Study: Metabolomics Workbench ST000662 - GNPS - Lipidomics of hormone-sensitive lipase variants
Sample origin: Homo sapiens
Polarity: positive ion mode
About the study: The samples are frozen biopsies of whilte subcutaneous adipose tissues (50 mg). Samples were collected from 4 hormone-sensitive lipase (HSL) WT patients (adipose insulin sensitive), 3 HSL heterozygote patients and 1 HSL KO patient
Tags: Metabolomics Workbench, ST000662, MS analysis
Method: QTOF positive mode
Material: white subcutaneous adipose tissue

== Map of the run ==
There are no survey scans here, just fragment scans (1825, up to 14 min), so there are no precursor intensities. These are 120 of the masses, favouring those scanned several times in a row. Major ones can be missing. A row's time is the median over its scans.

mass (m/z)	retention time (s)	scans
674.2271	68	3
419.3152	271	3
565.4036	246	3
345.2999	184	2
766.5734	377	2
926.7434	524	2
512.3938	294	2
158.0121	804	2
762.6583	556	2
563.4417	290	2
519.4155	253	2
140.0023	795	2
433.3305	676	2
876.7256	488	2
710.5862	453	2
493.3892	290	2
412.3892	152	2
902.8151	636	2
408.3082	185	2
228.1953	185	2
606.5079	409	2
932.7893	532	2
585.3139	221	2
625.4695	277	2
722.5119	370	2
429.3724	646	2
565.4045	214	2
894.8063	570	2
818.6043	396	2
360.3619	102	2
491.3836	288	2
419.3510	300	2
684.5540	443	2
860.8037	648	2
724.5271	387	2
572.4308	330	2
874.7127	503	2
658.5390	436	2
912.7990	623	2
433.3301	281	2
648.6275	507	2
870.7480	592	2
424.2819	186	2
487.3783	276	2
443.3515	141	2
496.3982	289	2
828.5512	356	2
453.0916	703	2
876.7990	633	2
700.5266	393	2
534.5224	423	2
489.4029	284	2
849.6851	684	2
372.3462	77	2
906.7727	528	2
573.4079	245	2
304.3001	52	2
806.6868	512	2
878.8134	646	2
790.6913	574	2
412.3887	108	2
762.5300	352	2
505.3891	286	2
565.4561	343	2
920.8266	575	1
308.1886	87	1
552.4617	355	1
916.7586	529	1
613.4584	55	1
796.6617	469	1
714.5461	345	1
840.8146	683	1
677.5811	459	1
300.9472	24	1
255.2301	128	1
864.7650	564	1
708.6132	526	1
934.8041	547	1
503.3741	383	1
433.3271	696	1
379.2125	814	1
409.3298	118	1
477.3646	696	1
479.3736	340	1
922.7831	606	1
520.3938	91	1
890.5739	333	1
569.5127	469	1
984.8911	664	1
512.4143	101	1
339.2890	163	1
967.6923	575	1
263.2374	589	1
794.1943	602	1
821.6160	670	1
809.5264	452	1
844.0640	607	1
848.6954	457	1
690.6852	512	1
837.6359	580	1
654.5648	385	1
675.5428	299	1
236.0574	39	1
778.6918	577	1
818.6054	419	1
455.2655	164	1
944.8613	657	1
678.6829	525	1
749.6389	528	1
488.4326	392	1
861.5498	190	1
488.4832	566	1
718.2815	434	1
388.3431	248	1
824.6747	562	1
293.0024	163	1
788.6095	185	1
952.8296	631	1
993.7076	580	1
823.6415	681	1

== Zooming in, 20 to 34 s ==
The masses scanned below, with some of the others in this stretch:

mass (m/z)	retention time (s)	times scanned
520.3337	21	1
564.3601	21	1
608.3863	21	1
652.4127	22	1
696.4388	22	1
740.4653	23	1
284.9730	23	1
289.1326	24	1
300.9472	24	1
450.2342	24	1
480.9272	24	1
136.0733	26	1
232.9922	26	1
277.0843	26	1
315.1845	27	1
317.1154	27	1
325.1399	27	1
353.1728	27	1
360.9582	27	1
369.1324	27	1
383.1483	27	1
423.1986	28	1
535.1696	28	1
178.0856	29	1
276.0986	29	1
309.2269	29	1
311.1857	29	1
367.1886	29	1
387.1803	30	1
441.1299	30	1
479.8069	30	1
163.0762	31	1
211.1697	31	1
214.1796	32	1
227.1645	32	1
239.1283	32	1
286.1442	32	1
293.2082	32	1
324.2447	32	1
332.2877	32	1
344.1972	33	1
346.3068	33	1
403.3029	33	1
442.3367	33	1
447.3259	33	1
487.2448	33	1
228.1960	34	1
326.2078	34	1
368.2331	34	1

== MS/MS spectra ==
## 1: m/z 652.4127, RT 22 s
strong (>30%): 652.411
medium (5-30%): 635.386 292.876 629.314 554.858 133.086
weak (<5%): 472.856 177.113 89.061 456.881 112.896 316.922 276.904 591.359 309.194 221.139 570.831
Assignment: [M+NH4]+ of C28H58O15, probably HO-PEG14-OH, OCCOCCOCCOCCOCCOCCOCCOCCOCCOCCOCCOCCOCCOCCO. A better scan would help confirm this. (p = 0.73).
Peaks: 652.411 = precursor; 635.386 = C28H59O15+; 591.359 = C26H55O14+; 221.139 = C10H21O5+; 177.113 = C8H17O4+; 133.086 = C6H13O3+
Possible structures for C28H58O15 [M+NH4]+ (probability): HO-PEG14-OH, OCCOCCOCCOCCOCCOCCOCCOCCOCCOCCOCCOCCOCCOCCO (0.73); not listed (0.27)

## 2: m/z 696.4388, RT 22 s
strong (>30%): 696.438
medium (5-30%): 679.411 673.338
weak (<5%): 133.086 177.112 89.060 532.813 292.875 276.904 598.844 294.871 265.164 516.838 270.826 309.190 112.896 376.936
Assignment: Ion formula probably C30H66NO16+. This spectrum alone may not be enough to confirm it. (p = 0.58).
Peaks: 696.438 = precursor; 679.411 = C30H63O16+; 309.190 = C14H29O7+; 265.164 = C12H25O6+; 177.112 = C8H17O4+; 133.086 = C6H13O3+; 89.060 = C4H9O2+
Possible structures for C30H62O16 [M+NH4]+ (probability): HO-PEG15-OH, OCCOCCOCCOCCOCCOCCOCCOCCOCCOCCOCCOCCOCCOCCOCCO (0.24); not listed (0.76)

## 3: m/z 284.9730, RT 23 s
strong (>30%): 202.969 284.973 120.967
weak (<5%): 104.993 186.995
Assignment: Reads as inorganic or metal-containing ion. (p = 0.80)

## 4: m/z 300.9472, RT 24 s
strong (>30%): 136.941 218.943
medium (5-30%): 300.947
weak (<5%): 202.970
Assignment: Reads as inorganic or metal-containing ion. (p = 0.80)

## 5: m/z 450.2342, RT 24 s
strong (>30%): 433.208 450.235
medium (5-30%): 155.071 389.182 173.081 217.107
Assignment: [M+NH4]+ of C20H32O10, probably 1,4,7,14,17,20-hexaoxacyclohexacosane-8,13,21,26-tetrone, O=C1CCCCC(=O)OCCOCCOC(=O)CCCCC(=O)OCCOCCO1. (p = 0.74). Likely class: Carboxylic acids and derivatives.
Peaks: 450.235 = precursor; 433.208 = C20H33O10+; 389.182 = C18H29O9+; 217.107 = C10H17O5+; 173.081 = C8H13O4+; 155.071 = C8H11O3+
Possible structures for C20H32O10 [M+NH4]+ (probability): 1,4,7,14,17,20-hexaoxacyclohexacosane-8,13,21,26-tetrone, O=C1CCCCC(=O)OCCOCCOC(=O)CCCCC(=O)OCCOCCO1 (0.74); not listed (0.26)

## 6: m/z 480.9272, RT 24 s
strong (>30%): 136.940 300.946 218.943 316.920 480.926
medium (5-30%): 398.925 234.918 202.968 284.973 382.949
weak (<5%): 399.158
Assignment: Reads as inorganic or metal-containing ion. (p = 0.80)

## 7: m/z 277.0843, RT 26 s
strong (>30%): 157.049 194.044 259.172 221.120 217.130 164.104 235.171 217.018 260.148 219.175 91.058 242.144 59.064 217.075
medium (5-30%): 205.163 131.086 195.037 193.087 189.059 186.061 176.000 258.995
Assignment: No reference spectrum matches. Formula: undetermined. Small ions: 131.086 C10H11+.

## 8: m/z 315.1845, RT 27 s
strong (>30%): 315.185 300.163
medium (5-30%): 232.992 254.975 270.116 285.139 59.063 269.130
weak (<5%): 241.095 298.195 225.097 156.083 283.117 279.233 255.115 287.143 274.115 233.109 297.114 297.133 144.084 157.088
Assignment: Ion formula probably C22H23N2+.

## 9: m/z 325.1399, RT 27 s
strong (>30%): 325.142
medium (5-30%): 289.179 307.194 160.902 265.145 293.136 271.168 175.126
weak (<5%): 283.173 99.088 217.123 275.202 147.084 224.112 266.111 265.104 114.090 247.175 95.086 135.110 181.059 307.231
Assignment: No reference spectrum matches. Formula: undetermined. Small ions: 95.086 C7H11+.

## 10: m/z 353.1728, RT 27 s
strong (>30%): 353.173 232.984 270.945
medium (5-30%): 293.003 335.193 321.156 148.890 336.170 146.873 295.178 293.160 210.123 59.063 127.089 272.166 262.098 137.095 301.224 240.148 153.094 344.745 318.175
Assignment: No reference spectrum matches. Formula: undetermined.

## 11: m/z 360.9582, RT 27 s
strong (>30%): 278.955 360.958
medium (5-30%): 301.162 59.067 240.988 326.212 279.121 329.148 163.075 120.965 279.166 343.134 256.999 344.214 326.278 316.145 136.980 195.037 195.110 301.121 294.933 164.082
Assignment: Reads as inorganic or metal-containing ion. A better scan would help confirm this. (p = 0.65)

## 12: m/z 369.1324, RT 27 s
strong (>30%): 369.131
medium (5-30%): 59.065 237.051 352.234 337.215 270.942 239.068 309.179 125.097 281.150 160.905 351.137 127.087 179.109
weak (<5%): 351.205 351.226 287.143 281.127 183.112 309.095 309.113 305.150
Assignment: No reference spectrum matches. Formula: undetermined. Mass differences fit C2H4O2 to 309.113. Small ions: 125.097 C8H13O+.

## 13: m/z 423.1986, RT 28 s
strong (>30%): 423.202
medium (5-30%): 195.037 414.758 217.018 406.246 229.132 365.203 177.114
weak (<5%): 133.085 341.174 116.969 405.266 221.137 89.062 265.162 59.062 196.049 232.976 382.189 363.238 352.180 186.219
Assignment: Ion formula probably C20H32NaO8+. This spectrum alone may not be enough to confirm it.

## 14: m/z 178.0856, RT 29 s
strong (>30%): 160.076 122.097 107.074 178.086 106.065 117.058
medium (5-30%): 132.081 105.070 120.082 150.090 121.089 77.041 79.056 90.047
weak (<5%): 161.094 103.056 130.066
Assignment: Ion C10H12NO2+, likely [M+H]+ of C10H11NO2; structure open. (p = 0.98). Likely class: Benzene and substituted derivatives.
Peaks: 178.086 = precursor; 160.076 = C10H10NO+; 132.081 = C9H10N+; 130.066 = C9H8N+; 122.097 = C8H12N+; 121.089 = C8H11N+•; 117.058 = C8H7N+•; 107.074 = C7H9N+•; 106.065 = C7H8N+; 105.070 = C8H9+

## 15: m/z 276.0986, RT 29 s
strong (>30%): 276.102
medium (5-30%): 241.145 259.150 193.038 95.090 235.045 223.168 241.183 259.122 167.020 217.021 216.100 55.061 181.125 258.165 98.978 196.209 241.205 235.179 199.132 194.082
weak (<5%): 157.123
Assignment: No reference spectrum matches. Formula: undetermined.

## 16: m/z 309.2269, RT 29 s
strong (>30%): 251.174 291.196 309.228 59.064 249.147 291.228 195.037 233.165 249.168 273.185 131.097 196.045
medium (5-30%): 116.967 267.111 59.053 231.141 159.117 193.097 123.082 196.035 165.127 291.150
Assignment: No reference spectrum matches. Formula: undetermined.

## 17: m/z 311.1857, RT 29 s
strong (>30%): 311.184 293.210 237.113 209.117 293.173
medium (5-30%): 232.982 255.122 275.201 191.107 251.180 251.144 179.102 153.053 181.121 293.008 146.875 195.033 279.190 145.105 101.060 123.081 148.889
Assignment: Ion formula probably C17H27O5+. This spectrum alone may not be enough to confirm it.

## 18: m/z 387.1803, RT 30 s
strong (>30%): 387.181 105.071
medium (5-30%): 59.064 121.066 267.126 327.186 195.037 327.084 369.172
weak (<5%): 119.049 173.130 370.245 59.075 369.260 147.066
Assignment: Ion formula probably C22H27O6+. (p = 0.59).
Peaks: 387.181 = precursor; 369.172 = C22H25O5+; 147.066 = C6H11O4+; 121.066 = C8H9O+; 119.049 = C8H7O+; 105.071 = C8H9+
Possible structures for C22H26O6 [M+H]+ (probability): Cc1ccc(C2OC3COC(c4ccc(C)cc4)OC3C(C(O)CO)O2)cc1 (0.40); not listed (0.60)

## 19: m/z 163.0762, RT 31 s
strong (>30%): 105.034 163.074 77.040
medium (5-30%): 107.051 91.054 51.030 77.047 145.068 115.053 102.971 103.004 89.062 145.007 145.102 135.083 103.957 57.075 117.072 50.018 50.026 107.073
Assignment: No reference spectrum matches. Formula: undetermined. Small ions: 91.054 C7H7+, 77.040 C6H5+. Often a marker: 91.054 (benzyl or tropylium); isomers are possible.

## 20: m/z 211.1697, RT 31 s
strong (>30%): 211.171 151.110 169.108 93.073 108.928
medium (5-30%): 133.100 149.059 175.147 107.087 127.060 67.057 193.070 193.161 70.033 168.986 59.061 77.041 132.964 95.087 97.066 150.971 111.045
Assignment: Ion formula probably C13H23O2+. Much of the strong signal is not assigned to this ion.

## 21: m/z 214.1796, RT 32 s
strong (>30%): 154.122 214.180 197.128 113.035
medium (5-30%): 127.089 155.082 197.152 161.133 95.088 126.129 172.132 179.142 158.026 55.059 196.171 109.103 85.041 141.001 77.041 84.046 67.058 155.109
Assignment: Ion formula probably C12H24NO2+. This spectrum alone may not be enough to confirm it.

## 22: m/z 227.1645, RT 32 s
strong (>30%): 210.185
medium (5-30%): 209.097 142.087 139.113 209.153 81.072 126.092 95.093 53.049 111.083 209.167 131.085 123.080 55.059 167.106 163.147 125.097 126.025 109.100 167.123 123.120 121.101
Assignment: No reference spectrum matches. Formula: undetermined. Small ions: 125.097 C8H13O+, 121.101 C9H13+.

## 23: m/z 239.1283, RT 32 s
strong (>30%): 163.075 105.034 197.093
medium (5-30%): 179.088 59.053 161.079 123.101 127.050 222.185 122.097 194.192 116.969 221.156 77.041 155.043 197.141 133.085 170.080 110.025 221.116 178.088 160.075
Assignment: Ion C13H19O4+, likely [M+H]+ of C13H18O4; structure open. (p = 0.76).
Peaks: 163.075 = C10H11O2+; 105.034 = C7H5O+
Possible structures for C13H18O4 [M+H]+ (probability): 1-(2-hydroxypropoxy)propan-2-yl benzoate, CC(O)COCC(C)OC(=O)c1ccccc1 (0.15); 1-(1-hydroxypropan-2-yloxy)propan-2-yl benzoate, CC(CO)OCC(C)OC(=O)c1ccccc1 (0.10); not listed (0.75)

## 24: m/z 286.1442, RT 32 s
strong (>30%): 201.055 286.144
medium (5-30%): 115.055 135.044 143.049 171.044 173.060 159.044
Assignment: [M+H]+ of Piperine (C17H19NO3); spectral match. O=C(C=CC=Cc1ccc2c(c1)OCO2)N1CCCCC1.
Peaks: 286.144 = precursor; 201.055 = C12H9O3+; 173.060 = C11H9O2+; 171.044 = C11H7O2+; 159.044 = C10H7O2+; 143.049 = C10H7O+; 135.044 = C8H7O2+; 115.055 = C9H7+

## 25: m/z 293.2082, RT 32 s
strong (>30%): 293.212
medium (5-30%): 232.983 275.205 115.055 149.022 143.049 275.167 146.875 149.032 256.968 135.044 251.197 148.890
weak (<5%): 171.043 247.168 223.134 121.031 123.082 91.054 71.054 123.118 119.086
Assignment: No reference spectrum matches. Formula: undetermined. Mass differences fit C2H6O to 247.168. Small ions: 123.118 C9H15+, 91.054 C7H7+. Often a marker: 91.054 (benzyl or tropylium); isomers are possible.

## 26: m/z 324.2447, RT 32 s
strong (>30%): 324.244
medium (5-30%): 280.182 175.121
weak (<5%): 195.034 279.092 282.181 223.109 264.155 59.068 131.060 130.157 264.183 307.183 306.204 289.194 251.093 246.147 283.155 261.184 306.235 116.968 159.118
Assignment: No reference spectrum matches. Formula: undetermined. Small ions: 159.118 C12H15+.

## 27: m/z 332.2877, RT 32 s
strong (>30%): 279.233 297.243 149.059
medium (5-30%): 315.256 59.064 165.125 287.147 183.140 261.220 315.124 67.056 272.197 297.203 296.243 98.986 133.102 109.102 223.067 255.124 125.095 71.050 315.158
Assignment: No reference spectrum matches. Formula: undetermined. Small ions: 71.050 C4H7O+.

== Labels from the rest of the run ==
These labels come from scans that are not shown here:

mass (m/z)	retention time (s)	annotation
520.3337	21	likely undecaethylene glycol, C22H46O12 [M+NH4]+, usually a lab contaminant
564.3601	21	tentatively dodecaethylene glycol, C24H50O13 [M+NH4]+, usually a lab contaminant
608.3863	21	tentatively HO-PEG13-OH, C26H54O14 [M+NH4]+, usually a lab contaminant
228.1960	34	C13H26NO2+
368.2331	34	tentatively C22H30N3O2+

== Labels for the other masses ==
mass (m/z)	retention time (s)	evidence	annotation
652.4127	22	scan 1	likely HO-PEG14-OH, C28H58O15 [M+NH4]+, usually a lab contaminant
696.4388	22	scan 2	tentatively C30H66NO16+, in a PEG-type series, so probably a contaminant
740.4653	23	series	probably a PEG-type polymer or detergent, one of a series 44.026 Da apart in neutral mass
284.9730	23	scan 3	probably an inorganic or metal-containing ion
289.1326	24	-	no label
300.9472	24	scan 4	probably an inorganic or metal-containing ion
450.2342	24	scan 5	likely 1,4,7,14,17,20-hexaoxacyclohexacosane-8,13,21,26-tetrone, C20H32O10 [M+NH4]+, usually a lab contaminant
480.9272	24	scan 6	probably an inorganic or metal-containing ion
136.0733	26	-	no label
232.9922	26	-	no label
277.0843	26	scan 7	no label
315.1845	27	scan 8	tentatively C22H23N2+
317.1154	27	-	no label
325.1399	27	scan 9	no label
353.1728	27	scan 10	no label
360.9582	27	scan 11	probably an inorganic or metal-containing ion
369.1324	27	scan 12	no label
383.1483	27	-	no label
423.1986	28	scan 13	tentatively C20H32NaO8+
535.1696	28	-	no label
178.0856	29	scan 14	probably C10H11NO2 [M+H]+
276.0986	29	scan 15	no label
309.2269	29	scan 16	no label
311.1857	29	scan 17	tentatively C17H27O5+
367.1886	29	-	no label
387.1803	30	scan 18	tentatively C22H27O6+
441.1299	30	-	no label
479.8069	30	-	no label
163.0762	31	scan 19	no label
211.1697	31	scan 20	tentatively C13H23O2+ (the spectrum may be mixed)
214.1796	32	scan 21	tentatively C12H24NO2+
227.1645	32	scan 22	no label
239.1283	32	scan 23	probably C13H18O4 [M+H]+
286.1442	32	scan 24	putatively Piperine, C17H19NO3 [M+H]+
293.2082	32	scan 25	no label
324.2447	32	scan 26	no label
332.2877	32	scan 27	no label
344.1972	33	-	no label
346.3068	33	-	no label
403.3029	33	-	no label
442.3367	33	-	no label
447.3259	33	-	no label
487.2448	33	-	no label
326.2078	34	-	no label